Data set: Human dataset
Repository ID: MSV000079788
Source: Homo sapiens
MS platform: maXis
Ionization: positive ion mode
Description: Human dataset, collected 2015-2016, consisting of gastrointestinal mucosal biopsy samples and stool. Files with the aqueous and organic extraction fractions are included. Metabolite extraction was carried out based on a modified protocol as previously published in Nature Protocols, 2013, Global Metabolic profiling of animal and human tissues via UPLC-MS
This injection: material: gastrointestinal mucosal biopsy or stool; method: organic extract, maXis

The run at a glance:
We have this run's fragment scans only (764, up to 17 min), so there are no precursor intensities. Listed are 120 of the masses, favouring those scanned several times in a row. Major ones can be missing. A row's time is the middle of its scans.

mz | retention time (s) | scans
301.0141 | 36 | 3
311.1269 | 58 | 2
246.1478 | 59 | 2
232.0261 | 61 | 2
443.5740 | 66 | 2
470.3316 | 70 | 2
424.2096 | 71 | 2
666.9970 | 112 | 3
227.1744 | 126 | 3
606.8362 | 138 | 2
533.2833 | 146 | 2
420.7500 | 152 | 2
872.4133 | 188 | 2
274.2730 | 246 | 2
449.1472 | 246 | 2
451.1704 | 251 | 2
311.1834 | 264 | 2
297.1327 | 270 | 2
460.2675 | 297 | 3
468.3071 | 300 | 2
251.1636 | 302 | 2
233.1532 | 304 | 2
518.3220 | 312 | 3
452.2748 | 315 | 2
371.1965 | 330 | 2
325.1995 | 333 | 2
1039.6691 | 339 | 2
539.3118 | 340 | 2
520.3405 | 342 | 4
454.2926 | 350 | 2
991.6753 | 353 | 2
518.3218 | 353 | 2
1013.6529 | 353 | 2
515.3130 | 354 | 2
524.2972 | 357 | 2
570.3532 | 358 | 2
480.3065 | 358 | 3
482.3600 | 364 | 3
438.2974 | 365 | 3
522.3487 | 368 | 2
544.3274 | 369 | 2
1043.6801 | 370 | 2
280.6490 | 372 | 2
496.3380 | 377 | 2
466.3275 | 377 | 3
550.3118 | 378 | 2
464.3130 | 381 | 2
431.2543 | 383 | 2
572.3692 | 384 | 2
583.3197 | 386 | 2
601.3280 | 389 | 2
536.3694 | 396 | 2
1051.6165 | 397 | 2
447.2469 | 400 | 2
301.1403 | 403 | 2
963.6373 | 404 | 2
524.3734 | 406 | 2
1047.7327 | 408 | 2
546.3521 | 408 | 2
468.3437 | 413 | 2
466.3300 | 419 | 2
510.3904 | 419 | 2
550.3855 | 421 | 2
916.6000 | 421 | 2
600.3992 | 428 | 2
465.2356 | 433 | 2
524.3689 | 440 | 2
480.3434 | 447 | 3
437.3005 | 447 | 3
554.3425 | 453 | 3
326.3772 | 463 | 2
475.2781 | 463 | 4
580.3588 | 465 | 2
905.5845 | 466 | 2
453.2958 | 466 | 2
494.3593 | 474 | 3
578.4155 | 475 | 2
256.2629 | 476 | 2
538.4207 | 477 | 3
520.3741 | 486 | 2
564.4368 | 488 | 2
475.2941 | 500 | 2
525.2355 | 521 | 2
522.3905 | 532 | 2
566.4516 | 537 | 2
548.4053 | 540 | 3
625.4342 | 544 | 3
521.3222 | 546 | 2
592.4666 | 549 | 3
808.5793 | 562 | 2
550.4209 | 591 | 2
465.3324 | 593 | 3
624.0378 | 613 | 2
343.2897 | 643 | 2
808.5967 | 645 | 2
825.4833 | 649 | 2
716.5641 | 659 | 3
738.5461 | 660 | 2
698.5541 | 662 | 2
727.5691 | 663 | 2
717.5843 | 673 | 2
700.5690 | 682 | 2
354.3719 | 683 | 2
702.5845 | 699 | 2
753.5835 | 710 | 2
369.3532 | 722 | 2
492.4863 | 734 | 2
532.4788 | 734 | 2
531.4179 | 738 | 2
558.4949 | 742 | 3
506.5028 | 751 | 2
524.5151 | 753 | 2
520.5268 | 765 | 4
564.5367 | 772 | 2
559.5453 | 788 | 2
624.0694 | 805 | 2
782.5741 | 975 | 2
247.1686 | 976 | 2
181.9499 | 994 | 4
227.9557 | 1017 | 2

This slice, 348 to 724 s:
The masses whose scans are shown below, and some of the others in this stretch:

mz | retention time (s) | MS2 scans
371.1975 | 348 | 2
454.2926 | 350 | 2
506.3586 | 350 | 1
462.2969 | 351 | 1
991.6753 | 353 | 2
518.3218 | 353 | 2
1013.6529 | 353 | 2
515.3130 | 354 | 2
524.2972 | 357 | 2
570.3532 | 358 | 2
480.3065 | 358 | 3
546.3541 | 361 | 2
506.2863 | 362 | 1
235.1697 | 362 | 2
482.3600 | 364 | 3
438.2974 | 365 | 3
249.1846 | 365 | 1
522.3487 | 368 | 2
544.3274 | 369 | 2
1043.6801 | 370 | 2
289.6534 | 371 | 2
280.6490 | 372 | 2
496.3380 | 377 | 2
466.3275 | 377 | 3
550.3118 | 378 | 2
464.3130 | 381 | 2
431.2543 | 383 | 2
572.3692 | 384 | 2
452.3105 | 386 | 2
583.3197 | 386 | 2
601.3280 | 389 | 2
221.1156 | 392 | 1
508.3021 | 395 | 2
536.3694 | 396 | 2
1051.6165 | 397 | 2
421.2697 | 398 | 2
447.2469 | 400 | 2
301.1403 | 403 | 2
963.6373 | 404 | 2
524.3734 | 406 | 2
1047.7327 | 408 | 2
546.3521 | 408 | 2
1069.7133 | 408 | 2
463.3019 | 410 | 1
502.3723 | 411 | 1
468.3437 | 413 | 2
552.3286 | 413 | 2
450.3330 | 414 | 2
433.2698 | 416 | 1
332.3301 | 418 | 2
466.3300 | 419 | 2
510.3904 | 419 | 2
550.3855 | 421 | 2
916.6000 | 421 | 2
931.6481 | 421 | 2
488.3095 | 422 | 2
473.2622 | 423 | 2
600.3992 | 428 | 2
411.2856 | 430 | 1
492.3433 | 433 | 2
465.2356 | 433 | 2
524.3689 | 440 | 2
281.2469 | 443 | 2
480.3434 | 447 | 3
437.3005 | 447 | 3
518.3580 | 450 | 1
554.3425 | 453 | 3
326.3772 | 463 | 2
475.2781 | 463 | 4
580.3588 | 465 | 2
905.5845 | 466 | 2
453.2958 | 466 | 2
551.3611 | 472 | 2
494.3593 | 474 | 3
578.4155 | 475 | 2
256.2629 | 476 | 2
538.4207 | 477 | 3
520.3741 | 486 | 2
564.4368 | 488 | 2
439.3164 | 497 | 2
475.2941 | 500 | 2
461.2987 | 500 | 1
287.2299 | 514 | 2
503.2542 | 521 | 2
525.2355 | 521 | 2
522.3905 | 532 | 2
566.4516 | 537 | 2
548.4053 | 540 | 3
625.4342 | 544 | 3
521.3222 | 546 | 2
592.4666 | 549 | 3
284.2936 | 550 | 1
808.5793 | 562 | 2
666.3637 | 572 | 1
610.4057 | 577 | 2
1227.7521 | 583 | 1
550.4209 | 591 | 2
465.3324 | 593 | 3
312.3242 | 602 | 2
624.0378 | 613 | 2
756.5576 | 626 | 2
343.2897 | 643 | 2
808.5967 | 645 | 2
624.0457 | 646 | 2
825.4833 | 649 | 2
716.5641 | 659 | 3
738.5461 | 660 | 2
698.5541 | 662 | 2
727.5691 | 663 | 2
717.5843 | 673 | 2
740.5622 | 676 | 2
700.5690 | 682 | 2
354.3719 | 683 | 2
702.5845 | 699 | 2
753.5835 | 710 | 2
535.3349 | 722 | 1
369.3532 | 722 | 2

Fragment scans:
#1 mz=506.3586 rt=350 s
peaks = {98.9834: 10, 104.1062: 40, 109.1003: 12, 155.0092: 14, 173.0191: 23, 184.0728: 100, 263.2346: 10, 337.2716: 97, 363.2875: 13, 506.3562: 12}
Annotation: Likely formula C26H52NO6P ([M+H]+, ion C26H53NO6P+). Estimated probability 0.81. Class: Glycerophospholipids.
Peak formulas, by exact mass:
  98.9834 H4O4P+
  104.1062 C5H14NO+
  109.1003 C8H13+
  155.0092 C3H8O5P+
  173.0191 C3H10O6P+
  184.0728 C5H15NO4P+
  263.2346 C18H31O+
  337.2716 C21H37O3+
  363.2875 C23H39O3+
  506.3562 C26H53NO6P+ (precursor)

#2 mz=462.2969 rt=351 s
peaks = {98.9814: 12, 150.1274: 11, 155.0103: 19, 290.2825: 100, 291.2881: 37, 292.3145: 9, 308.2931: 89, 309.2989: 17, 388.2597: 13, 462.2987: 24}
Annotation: Ion formula probably C23H45NO6P+. This scan alone may not settle the call. Estimated probability 0.88.
Peak formulas, by exact mass:
  150.1274 C10H16N+
  155.0103 C3H8O5P+
  290.2825 C20H36N+
  308.2931 C20H38NO+
  388.2597 C20H39NO4P+
  462.2987 C23H45NO6P+ (precursor)

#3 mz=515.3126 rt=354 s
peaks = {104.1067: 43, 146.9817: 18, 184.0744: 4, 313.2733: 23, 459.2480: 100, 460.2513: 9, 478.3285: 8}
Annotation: Ion formula probably C26H47N2O6S+. This ion alone may not settle the call. Estimated probability 0.57.
Peak formulas, by exact mass:
  104.1067 C5H14NO+
  313.2733 C19H37O3+
  459.2480 C22H39N2O6S+

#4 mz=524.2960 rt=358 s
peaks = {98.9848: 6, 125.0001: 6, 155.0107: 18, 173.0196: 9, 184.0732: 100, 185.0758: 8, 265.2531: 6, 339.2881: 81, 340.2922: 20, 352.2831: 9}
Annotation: Tentatively the lipid LPS 18:1 (C24H46NO9P, [M+H]+). Estimated probability 0.63.
Peak formulas, by exact mass:
  98.9848 H4O4P+
  125.0001 C2H6O4P+
  155.0107 C3H8O5P+
  173.0196 C3H10O6P+
  184.0732 C5H15NO4P+
  265.2531 C18H33O+
  339.2881 C21H39O3+
  352.2831 C21H38NO3+

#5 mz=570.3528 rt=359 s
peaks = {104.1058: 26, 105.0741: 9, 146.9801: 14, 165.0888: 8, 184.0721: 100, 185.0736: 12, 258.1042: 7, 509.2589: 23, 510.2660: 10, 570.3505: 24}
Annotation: Likely formula C30H52NO7P ([M+H]+, ion C30H53NO7P+). Estimated probability 0.81. Class: Glycerophospholipids.
Peak formulas, by exact mass:
  104.1058 C5H14NO+
  184.0721 C5H15NO4P+
  570.3505 C30H53NO7P+ (precursor)

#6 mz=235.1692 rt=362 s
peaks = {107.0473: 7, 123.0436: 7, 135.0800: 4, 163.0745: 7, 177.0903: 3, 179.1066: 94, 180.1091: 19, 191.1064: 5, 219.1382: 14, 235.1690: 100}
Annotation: [M+H]+ of C15H22O2, probably 3,5-Ditert-butyl-4-hydroxybenzaldehyde, CC(C)(C)c1cc(C=O)cc(C(C)(C)C)c1O. Estimated probability 0.87.
Peak formulas, by exact mass:
  123.0436 C7H7O2+
  135.0800 C9H11O+
  163.0745 C10H11O2+
  179.1066 C11H15O2+
  191.1064 C12H15O2+
  219.1382 C14H19O2+
  235.1690 C15H23O2+ (precursor)
Chance of each structure for C15H22O2 [M+H]+:
  0.87 3,5-Ditert-butyl-4-hydroxybenzaldehyde, CC(C)(C)c1cc(C=O)cc(C(C)(C)C)c1O
  0.05 3,5-Di-tert-butylsalicylaldehyde, CC(C)(C)c1cc(C=O)c(O)c(C(C)(C)C)c1
  0.08 other

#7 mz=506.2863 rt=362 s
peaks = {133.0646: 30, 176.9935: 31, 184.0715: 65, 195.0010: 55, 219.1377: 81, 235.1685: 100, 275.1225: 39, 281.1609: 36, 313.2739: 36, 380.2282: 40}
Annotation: Ion formula probably C24H45NO8P+.
Peak formulas, by exact mass:
  133.0646 C9H9O+
  176.9935 C5H6O5P+
  184.0715 C5H15NO4P+
  219.1377 C14H19O2+
  235.1685 C15H23O2+
  275.1225 C9H24O7P+
  281.1609 C15H23NO4+•
  313.2739 C19H37O3+

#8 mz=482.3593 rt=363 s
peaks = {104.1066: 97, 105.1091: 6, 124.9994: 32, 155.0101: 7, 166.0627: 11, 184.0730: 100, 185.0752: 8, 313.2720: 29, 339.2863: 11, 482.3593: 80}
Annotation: Likely the lipid LPC O-16:0 (C24H52NO6P, [M+H]+). Estimated probability 0.78.
Peak formulas, by exact mass:
  104.1066 C5H14NO+
  124.9994 C2H6O4P+
  155.0101 C3H8O5P+
  166.0627 C5H13NO3P+
  184.0730 C5H15NO4P+
  313.2720 C19H37O3+
  339.2863 C21H39O3+
  482.3593 C24H53NO6P+ (precursor)

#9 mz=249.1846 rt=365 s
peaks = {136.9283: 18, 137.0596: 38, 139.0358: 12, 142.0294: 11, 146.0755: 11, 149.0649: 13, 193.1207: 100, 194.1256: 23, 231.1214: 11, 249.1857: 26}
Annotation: Ion formula probably C16H25O2+. Estimated probability 0.81.
Peak formulas, by exact mass:
  137.0596 C8H9O2+
  193.1207 C12H17O2+
  249.1857 C16H25O2+ (precursor)

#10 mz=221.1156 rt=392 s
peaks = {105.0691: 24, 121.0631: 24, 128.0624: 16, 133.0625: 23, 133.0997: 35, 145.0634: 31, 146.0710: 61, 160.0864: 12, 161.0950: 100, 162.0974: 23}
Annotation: Ion formula probably C13H17O3+. Estimated probability 0.80.
Peak formulas, by exact mass:
  105.0691 C8H9+
  128.0624 C10H8+•
  133.0997 C10H13+
  145.0634 C10H9O+
  146.0710 C10H10O+•
  161.0950 C11H13O+

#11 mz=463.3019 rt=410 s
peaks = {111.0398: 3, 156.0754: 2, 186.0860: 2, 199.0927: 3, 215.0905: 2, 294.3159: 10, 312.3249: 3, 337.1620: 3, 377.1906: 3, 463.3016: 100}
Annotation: Ion formula probably C25H44NaO6+. This ion alone may not settle the call.

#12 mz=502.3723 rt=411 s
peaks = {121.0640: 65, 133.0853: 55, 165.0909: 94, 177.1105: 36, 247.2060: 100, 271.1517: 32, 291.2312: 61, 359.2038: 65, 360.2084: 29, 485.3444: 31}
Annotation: [M+NH4]+ of C27H48O7; a weak lead is CCCCCCCCCc1ccc(OCCOCCOCCOCCOCCOCCO)cc1 or something close to it. Estimated probability 0.51. Class: Benzene and substituted derivatives.
Peak formulas, by exact mass:
  121.0640 C8H9O+
  165.0909 C10H13O2+
  247.2060 C17H27O+
  271.1517 C14H23O5+
  359.2038 C18H31O7+
  485.3444 C27H49O7+
Chance of each structure for C27H48O7 [M+NH4]+:
  0.37 CCCCCCCCCc1ccc(OCCOCCOCCOCCOCCOCCO)cc1
  0.29 CCCCCCC(C)(C)c1ccc(OCCOCCOCCOCCOCCOCCO)cc1
  0.04 CCC(C)CCC(CC)c1ccc(OCCOCCOCCOCCOCCOCCO)cc1
  0.30 other

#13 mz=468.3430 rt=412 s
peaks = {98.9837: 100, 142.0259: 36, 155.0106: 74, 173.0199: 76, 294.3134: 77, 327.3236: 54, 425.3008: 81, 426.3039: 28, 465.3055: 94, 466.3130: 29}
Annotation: Ion formula probably C23H51NO6P+. Estimated probability 0.86.
Peak formulas, by exact mass:
  98.9837 H4O4P+
  142.0259 C2H9NO4P+
  155.0106 C3H8O5P+
  173.0199 C3H10O6P+
  294.3134 C20H40N+
  327.3236 C21H43O2+
  425.3008 C21H46O6P+

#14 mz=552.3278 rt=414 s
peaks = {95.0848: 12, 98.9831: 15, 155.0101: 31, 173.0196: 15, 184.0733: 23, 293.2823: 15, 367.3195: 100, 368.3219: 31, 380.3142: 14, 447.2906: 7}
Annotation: Tentatively the lipid LPS 20:1 (C26H50NO9P, [M+H]+). Estimated probability 0.53.
Peak formulas, by exact mass:
  95.0848 C7H11+
  98.9831 H4O4P+
  155.0101 C3H8O5P+
  173.0196 C3H10O6P+
  184.0733 C5H15NO4P+
  293.2823 C20H37O+
  367.3195 C23H43O3+
  380.3142 C23H42NO3+

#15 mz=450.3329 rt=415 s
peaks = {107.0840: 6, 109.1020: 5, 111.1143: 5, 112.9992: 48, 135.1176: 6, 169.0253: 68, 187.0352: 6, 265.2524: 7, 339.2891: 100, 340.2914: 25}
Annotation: Ion formula probably C23H49NO5P+. This ion alone may not settle the call.

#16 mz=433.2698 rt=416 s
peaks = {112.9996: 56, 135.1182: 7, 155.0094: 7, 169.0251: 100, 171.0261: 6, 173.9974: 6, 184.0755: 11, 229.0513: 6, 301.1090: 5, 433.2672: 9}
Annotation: Ion formula probably C22H42O6P+. This scan alone may not settle the call. Estimated probability 0.78.
Peak formulas, by exact mass:
  112.9996 CH6O4P+
  155.0094 C3H8O5P+
  169.0251 C4H10O5P+
  433.2672 C22H42O6P+ (precursor)
Chance of each structure for C22H41O6P [M+H]+:
  0.11 CCCCCCCCC=CCCCCCCCC(=O)OCC1COP(=O)(OC)O1
  0.89 other

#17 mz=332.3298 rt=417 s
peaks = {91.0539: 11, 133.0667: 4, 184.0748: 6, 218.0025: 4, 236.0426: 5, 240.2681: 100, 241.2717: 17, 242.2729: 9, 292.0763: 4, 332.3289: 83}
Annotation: [M]+ of C23H42N; a weak lead is Benzyl-dimethyl-tetradecylammonium, CCCCCCCCCCCCCC[N+](C)(C)Cc1ccccc1 or something close to it. Estimated probability 0.58. Class: Benzene and substituted derivatives.
Peak formulas, by exact mass:
  91.0539 C7H7+
  240.2681 C16H34N+
  332.3289 C23H42N+ (precursor)

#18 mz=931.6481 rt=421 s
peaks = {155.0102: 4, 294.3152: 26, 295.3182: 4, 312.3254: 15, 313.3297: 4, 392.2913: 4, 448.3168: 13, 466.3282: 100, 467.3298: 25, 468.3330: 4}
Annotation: Ion formula probably C46H97N2O12P2+. Estimated probability 0.80.
Peak formulas, by exact mass:
  155.0102 C3H8O5P+
  294.3152 C20H40N+
  312.3254 C20H42NO+

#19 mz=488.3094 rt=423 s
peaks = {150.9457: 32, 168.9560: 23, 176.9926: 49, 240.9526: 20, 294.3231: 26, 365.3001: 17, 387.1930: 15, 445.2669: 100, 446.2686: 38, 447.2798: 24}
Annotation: Likely the lipid LPE O-18:1 (C23H48NO6P, [M+Na]+).

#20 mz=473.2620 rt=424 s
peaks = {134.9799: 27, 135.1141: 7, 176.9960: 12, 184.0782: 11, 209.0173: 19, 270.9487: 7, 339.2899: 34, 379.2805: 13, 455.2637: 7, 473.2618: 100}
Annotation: Likely the lipid LPA 19:1 (C22H43O7P, [M+Na]+).

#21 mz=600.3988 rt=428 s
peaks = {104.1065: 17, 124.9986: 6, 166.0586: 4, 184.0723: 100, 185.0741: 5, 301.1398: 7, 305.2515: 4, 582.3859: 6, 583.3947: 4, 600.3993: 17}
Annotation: Tentatively the lipid LPC 24:4 (C32H58NO7P, [M+H]+). Estimated probability 0.58.
Peak formulas, by exact mass:
  104.1065 C5H14NO+
  124.9986 C2H6O4P+
  184.0723 C5H15NO4P+
  301.1398 C11H26O7P+
  582.3859 C32H57NO6P+
  600.3993 C32H59NO7P+ (precursor)

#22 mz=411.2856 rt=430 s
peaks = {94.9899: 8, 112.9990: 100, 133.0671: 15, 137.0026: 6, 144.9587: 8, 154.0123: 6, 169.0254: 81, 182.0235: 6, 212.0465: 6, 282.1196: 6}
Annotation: [M+H]+ of C20H43O6P; a weak lead is mlpa(O-16:0), CCCCCCCCCCCCCCCCOCC(O)COP(=O)(O)OC or something close to it. Estimated probability 0.50.
Peak formulas, by exact mass:
  94.9899 CH4O3P+
  112.9990 CH6O4P+
  169.0254 C4H10O5P+
Chance of each structure for C20H43O6P [M+H]+:
  0.40 mlpa(O-16:0), CCCCCCCCCCCCCCCCOCC(O)COP(=O)(O)OC
  0.07 2,3-dioctoxypropyl methyl hydrogen phosphate, CCCCCCCCOCC(COP(=O)(O)OC)OCCCCCCCC
  0.53 other

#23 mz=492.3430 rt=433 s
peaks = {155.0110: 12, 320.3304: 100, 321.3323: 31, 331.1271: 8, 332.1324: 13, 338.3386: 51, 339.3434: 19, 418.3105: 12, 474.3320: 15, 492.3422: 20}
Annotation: The ion is C25H51NO6P+. This scan alone may not settle the call. Estimated probability 0.91.
Peak formulas, by exact mass:
  320.3304 C22H42N+
  338.3386 C22H44NO+
  474.3320 C25H49NO5P+
  492.3422 C25H51NO6P+ (precursor)

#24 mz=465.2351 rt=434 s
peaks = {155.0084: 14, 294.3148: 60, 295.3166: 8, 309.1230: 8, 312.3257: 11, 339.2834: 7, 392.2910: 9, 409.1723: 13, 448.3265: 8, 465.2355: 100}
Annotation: Ion formula probably C25H34N2NaO5+. This ion alone may not settle the call.

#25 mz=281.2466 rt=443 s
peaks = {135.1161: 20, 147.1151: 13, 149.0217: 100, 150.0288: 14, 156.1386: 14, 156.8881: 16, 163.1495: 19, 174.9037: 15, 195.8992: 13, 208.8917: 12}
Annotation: Ion formula probably C18H33O2+. Much of the strong signal is not assigned to this ion.

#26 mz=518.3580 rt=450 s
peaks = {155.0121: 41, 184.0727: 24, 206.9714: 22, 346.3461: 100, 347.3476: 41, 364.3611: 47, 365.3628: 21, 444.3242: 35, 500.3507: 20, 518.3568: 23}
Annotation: The ion is C27H53NO6P+. This scan alone may not settle the call.

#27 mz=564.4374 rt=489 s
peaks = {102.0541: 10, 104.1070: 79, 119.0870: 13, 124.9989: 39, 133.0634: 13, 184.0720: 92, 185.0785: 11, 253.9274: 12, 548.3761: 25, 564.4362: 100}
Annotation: Tentatively the lipid LPC O-22:1 (C30H62NO6P, [M+H]+). Estimated probability 0.59.
Peak formulas, by exact mass:
  102.0541 C4H8NO2+
  104.1070 C5H14NO+
  124.9989 C2H6O4P+
  133.0634 C9H9O+
  184.0720 C5H15NO4P+
  564.4362 C30H63NO6P+ (precursor)

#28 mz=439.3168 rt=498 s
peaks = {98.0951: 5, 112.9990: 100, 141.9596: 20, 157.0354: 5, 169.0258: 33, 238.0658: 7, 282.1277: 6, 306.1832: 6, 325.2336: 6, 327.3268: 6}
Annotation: Ion formula probably C22H48O6P+. Estimated probability 0.90.
Peak formulas, by exact mass:
  112.9990 CH6O4P+
  169.0258 C4H10O5P+
  327.3268 C21H43O2+
Chance of each structure for C22H47O6P [M+H]+:
  0.39 mLPA(O-18:0), CCCCCCCCCCCCCCCCCCOCC(O)COP(=O)(O)OC
  0.12 CCCCCCCCCCCCCCCCOCC(COCC)OP(=O)(O)OC
  0.49 other

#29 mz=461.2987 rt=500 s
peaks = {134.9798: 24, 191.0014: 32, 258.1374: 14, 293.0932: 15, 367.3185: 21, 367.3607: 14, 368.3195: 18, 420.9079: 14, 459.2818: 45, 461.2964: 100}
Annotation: Ion formula probably C22H47NaO6P+. This ion alone may not settle the call.

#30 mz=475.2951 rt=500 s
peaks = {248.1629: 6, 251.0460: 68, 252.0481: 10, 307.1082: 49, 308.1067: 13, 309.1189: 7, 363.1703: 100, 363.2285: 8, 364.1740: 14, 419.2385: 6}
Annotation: Tentatively bis(2,4-ditert-butylphenyl) hydrogen phosphate, CC(C)(C)c1ccc(OP(=O)(O)Oc2ccc(C(C)(C)C)cc2C(C)(C)C)c(C(C)(C)C)c1 (C28H43O4P, [M+H]+). This scan alone may not settle the call. Estimated probability 0.53.
Peak formulas, by exact mass:
  251.0460 C12H12O4P+
  307.1082 C16H20O4P+
  363.1703 C20H28O4P+
Chance of each structure for C28H43O4P [M+H]+:
  0.53 bis(2,4-ditert-butylphenyl) hydrogen phosphate, CC(C)(C)c1ccc(OP(=O)(O)Oc2ccc(C(C)(C)C)cc2C(C)(C)C)c(C(C)(C)C)c1
  0.47 other

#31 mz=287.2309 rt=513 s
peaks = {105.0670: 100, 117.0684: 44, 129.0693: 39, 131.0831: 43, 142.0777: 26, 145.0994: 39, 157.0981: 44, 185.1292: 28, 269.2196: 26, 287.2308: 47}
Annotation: Neutral losses: H2O to 269.2196.

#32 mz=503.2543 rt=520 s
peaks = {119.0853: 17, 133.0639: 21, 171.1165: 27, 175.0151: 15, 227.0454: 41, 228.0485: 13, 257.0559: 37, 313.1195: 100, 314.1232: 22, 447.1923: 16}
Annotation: Ion formula probably C28H40O6P+. Estimated probability 0.52.
Peak formulas, by exact mass:
  119.0853 C9H11+
  133.0639 C9H9O+
  171.1165 C13H15+
  175.0151 C6H8O4P+
  227.0454 C10H12O4P+
  257.0559 C11H14O5P+
  313.1195 C15H22O5P+
  447.1923 C24H32O6P+

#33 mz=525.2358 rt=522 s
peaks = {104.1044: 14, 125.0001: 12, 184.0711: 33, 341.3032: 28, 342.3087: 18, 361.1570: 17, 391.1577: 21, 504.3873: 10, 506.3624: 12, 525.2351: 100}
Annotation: No confident match or formula.

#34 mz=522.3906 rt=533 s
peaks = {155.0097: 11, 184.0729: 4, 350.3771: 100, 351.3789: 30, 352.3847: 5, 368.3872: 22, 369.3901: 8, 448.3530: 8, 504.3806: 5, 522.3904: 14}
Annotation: Tentatively the lipid LPE O-22:1 (C27H56NO6P, [M+H]+). Estimated probability 0.87.
Peak formulas, by exact mass:
  155.0097 C3H8O5P+
  350.3771 C24H48N+
  368.3872 C24H50NO+
  448.3530 C24H51NO4P+
  504.3806 C27H55NO5P+
  522.3904 C27H57NO6P+ (precursor)

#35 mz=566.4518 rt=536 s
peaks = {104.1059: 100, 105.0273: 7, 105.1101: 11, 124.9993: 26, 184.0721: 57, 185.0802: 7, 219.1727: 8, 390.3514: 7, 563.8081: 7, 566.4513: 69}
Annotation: Likely the lipid PC O-22:0 (C30H64NO6P, [M+H]+). Estimated probability 0.70.
Peak formulas, by exact mass:
  104.1059 C5H14NO+
  124.9993 C2H6O4P+
  184.0721 C5H15NO4P+
  219.1727 C15H23O+
  566.4513 C30H65NO6P+ (precursor)

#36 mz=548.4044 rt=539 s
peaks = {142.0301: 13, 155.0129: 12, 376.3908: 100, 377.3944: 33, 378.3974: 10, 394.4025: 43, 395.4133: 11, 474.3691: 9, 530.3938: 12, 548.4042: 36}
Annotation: Likely the lipid LPE O-24:2 (C29H58NO6P, [M+H]+). Estimated probability 0.76.
Peak formulas, by exact mass:
  376.3908 C26H50N+
  394.4025 C26H52NO+
  474.3691 C26H53NO4P+
  530.3938 C29H57NO5P+
  548.4042 C29H59NO6P+ (precursor)

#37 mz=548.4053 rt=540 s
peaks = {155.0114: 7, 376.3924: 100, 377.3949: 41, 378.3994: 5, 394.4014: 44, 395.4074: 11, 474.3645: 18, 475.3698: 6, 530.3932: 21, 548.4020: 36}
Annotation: Likely the lipid LPE O-24:2 (C29H58NO6P, [M+H]+). Estimated probability 0.79.
Peak formulas, by exact mass:
  376.3924 C26H50N+
  394.4014 C26H52NO+
  530.3932 C29H57NO5P+
  548.4020 C29H59NO6P+ (precursor)

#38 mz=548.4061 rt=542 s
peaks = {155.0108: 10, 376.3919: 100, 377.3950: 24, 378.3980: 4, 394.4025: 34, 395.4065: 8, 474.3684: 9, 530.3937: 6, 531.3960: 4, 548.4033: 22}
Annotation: Likely the lipid LPE O-24:2 (C29H58NO6P, [M+H]+). Estimated probability 0.81.
Peak formulas, by exact mass:
  155.0108 C3H8O5P+
  376.3919 C26H50N+
  394.4025 C26H52NO+
  474.3684 C26H53NO4P+
  530.3937 C29H57NO5P+
  548.4033 C29H59NO6P+ (precursor)

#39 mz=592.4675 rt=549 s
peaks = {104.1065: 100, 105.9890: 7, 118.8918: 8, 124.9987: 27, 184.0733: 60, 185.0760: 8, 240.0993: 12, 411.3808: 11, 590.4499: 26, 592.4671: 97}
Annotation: Tentatively the lipid LPC O-24:1 (C32H66NO6P, [M+H]+). Estimated probability 0.76.
Peak formulas, by exact mass:
  104.1065 C5H14NO+
  124.9987 C2H6O4P+
  184.0733 C5H15NO4P+
  240.0993 C8H19NO5P+
  411.3808 C26H51O3+
  592.4671 C32H67NO6P+ (precursor)

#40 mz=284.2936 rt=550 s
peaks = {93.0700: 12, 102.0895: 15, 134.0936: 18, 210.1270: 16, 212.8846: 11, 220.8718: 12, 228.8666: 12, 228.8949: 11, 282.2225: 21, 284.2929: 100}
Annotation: Ion formula probably C18H38NO+. Much of the strong signal is not assigned to this ion.

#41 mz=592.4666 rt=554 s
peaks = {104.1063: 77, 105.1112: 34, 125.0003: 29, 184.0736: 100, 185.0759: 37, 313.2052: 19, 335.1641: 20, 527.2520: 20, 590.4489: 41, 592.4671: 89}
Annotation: Ion formula probably C32H67NO6P+.

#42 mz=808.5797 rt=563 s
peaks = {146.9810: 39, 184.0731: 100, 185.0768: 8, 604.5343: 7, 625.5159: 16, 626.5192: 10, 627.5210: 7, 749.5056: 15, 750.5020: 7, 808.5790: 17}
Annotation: Likely the lipid PC 38:5 (C46H82NO8P, [M+H]+). This scan alone may not settle the call. Estimated probability 0.85.
Peak formulas, by exact mass:
  184.0731 C5H15NO4P+
  749.5056 C43H74O8P+
  750.5020 C42H73NO8P+
  808.5790 C46H83NO8P+ (precursor)

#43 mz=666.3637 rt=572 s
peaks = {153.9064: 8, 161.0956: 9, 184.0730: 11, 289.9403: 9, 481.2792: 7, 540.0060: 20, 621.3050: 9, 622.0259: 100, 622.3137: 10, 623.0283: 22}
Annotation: Ion formula probably C39H48N5O5+. Much of the strong signal is not assigned to this ion.

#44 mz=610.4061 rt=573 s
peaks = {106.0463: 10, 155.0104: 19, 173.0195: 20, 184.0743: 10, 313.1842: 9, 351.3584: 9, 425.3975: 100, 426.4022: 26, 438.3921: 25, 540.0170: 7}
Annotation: Likely the lipid LPS 24:0 (C30H60NO9P, [M+H]+). Estimated probability 0.81.
Peak formulas, by exact mass:
  155.0104 C3H8O5P+
  173.0195 C3H10O6P+
  351.3584 C24H47O+
  425.3975 C27H53O3+
  438.3921 C27H52NO3+

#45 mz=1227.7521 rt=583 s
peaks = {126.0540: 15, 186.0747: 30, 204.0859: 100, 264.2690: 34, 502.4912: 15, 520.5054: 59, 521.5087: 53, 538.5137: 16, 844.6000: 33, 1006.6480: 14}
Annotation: [M+H]+ of C60H110N2O23; a weak lead is CCCCCCCCCCCCCC=CC(O)C(COC1OC(CO)C(OC2OC(COC3OC(CO)C(O)C(O)C3NC(C)=O)C(O)C(OC3OC(CO)C(O)C(O)C3O)C2O)C(O)C1O)NC(=O)CCCCCCCCCCCCCCC or something close to it. Estimated probability 0.52. Class: Sphingolipids.
Peak formulas, by exact mass:
  126.0540 C6H8NO2+
  186.0747 C8H12NO4+
  204.0859 C8H14NO5+
  264.2690 C18H34N+
  844.6000 C42H86NO15+
  1006.6480 C48H96NO20+

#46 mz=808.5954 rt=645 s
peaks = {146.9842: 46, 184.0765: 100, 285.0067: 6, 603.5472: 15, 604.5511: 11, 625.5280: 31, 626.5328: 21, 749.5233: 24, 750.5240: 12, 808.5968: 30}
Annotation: Neutral losses: C3H9N to 749.5233.

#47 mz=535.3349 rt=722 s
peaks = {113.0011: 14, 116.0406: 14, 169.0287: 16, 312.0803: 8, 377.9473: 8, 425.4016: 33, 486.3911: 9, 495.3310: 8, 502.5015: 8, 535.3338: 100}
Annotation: No confident match or formula.

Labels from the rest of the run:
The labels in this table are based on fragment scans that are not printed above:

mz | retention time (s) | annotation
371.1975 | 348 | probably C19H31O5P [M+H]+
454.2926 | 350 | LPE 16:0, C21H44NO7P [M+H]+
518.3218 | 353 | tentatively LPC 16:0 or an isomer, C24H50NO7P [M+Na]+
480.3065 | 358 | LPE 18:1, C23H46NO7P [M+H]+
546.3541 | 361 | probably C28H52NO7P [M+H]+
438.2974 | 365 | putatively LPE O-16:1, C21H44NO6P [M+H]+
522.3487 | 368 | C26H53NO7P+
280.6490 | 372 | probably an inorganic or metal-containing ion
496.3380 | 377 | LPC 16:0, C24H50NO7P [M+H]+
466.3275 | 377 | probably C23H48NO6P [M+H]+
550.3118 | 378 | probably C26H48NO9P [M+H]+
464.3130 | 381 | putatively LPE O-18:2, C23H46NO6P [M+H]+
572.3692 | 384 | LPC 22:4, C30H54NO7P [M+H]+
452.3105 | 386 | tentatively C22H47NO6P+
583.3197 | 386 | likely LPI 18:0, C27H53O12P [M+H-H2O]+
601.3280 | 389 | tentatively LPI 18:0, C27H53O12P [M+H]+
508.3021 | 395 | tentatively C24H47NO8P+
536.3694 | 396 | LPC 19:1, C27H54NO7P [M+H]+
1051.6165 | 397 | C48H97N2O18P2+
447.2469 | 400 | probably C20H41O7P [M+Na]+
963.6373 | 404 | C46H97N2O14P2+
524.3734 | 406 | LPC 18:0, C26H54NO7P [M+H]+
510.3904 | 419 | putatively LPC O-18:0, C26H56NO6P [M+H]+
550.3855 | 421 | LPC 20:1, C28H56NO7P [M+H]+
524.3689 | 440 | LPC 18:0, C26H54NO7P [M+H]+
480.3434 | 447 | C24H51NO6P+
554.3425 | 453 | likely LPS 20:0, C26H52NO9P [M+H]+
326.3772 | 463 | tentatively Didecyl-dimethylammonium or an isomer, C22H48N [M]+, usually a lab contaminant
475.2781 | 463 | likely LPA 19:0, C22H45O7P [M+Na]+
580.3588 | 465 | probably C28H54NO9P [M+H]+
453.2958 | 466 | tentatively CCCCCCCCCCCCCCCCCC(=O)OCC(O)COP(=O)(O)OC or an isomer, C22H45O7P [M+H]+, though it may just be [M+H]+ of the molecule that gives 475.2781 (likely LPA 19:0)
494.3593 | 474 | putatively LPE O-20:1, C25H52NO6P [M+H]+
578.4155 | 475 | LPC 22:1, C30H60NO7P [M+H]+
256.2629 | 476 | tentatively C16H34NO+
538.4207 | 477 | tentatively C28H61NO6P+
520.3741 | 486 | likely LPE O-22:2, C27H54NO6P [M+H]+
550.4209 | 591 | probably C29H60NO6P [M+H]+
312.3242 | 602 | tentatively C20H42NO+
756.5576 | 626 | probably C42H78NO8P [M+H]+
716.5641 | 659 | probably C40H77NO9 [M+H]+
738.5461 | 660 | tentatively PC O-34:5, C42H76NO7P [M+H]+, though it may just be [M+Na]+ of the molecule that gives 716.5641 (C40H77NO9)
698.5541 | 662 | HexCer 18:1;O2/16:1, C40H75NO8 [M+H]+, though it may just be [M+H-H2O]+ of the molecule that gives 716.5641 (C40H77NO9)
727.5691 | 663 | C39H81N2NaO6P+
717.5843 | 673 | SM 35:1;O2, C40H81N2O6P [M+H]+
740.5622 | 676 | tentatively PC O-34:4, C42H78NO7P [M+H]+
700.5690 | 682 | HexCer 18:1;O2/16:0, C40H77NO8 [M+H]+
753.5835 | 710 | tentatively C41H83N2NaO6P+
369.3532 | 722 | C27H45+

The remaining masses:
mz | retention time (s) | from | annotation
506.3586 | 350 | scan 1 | probably C26H52NO6P [M+H]+
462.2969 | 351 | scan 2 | tentatively C23H45NO6P+
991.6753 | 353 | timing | probably [2M+H]+ of the molecule that gives 518.3218 (tentatively LPC 16:0 or an isomer)
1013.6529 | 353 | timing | probably [2M+Na]+ of the molecule that gives 518.3218 (tentatively LPC 16:0 or an isomer)
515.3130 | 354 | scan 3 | tentatively C26H47N2O6S+
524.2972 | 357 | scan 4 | tentatively LPS 18:1, C24H46NO9P [M+H]+
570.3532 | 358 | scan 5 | probably C30H52NO7P [M+H]+
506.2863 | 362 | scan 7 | tentatively C24H45NO8P+
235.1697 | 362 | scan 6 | likely 3,5-Ditert-butyl-4-hydroxybenzaldehyde, C15H22O2 [M+H]+, usually a lab contaminant
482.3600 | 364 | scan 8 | likely LPC O-16:0, C24H52NO6P [M+H]+
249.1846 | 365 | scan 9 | tentatively C16H25O2+
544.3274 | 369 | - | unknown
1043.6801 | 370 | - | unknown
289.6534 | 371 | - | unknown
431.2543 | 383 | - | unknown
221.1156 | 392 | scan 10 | tentatively C13H17O3+
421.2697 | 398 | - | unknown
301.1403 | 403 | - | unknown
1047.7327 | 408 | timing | probably [2M+H]+ of the molecule that gives 524.3734 (LPC 18:0)
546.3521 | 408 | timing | probably [M+Na]+ of the molecule that gives 524.3734 (LPC 18:0)
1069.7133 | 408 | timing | probably [2M+Na]+ of the molecule that gives 524.3734 (LPC 18:0)
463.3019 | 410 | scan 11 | tentatively C25H44NaO6+
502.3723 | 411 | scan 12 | tentatively CCCCCCCCCc1ccc(OCCOCCOCCOCCOCCOCCO)cc1 or an isomer, C27H48O7 [M+NH4]+, usually a lab contaminant
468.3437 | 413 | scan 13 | tentatively C23H51NO6P+
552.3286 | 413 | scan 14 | tentatively LPS 20:1, C26H50NO9P [M+H]+
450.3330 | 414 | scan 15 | tentatively C23H49NO5P+
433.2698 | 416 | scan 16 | tentatively C22H42O6P+
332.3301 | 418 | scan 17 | tentatively Benzyl-dimethyl-tetradecylammonium or an isomer, C23H42N [M]+, usually a lab contaminant
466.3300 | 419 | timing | probably [M+H]+ of the molecule that gives 488.3095 (likely LPE O-18:1)
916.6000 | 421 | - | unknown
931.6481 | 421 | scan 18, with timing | probably [2M+H]+ of the molecule that gives 488.3095 (likely LPE O-18:1)
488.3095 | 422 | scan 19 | likely LPE O-18:1, C23H48NO6P [M+Na]+
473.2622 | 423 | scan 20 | likely LPA 19:1, C22H43O7P [M+Na]+
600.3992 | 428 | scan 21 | tentatively LPC 24:4, C32H58NO7P [M+H]+
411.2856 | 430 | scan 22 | tentatively mlpa(O-16:0) or an isomer, C20H43O6P [M+H]+
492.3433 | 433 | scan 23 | probably C25H51NO6P+
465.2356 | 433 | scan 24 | tentatively C25H34N2NaO5+
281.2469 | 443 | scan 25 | tentatively C18H33O2+ (the spectrum may be mixed)
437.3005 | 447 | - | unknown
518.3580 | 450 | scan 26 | probably C27H53NO6P+
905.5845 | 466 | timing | probably [2M+H]+ of the molecule that gives 475.2781 (likely LPA 19:0)
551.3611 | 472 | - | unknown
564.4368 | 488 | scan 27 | tentatively LPC O-22:1, C30H62NO6P [M+H]+
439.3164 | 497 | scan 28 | tentatively C22H48O6P+
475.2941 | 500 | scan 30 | tentatively bis(2,4-ditert-butylphenyl) hydrogen phosphate, C28H43O4P [M+H]+, usually a lab contaminant
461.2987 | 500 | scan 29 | tentatively C22H47NaO6P+
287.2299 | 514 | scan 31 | unknown
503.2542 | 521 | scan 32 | tentatively C28H40O6P+
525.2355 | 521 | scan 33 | unknown
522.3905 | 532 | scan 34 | tentatively LPE O-22:1, C27H56NO6P [M+H]+
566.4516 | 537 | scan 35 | likely PC O-22:0, C30H64NO6P [M+H]+
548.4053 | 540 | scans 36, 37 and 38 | likely LPE O-24:2, C29H58NO6P [M+H]+
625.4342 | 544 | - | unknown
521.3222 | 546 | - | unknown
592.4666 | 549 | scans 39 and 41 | tentatively LPC O-24:1, C32H66NO6P [M+H]+
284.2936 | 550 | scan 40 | tentatively C18H38NO+ (the spectrum may be mixed)
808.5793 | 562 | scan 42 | likely PC 38:5, C46H82NO8P [M+H]+
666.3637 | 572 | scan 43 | tentatively C39H48N5O5+ (the spectrum may be mixed)
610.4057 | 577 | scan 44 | likely LPS 24:0, C30H60NO9P [M+H]+
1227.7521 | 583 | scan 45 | tentatively CCCCCCCCCCCCCC=CC(O)C(COC1OC(CO)C(OC2OC(COC3OC(CO)C(O)C(O)C3NC(C)=O)C(O)C(OC3OC(CO)C(O)C(O)C3O)C2O)C(O)C1O)NC(=O)CCCCCCCCCCCCCCC or an isomer, C60H110N2O23 [M+H]+
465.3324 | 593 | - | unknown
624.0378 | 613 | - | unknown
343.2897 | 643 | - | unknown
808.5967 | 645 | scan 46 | unknown
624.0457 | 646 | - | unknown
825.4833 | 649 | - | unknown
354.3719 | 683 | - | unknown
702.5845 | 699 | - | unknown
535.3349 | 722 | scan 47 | unknown

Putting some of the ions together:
- At 353 s, 3 masses probably come from one molecule, tentatively LPC 16:0 or an isomer (C24H50NO7P): 518.3218 [M+Na]+, 991.6753 [2M+H]+ and 1013.6529 [2M+Na]+.
- At 406 s, 4 masses probably come from one molecule, LPC 18:0 (C26H54NO7P): 524.3734 [M+H]+, 546.3521 [M+Na]+, 1047.7327 [2M+H]+ and 1069.7133 [2M+Na]+.
- At 422 s, 3 masses probably come from one molecule, likely LPE O-18:1 (C23H48NO6P): 488.3095 [M+Na]+, 466.3300 [M+H]+ and 931.6481 [2M+H]+.
- At 463 s, 2 masses probably come from one molecule, likely LPA 19:0 (C22H45O7P): 475.2781 [M+Na]+ and 905.5845 [2M+H]+.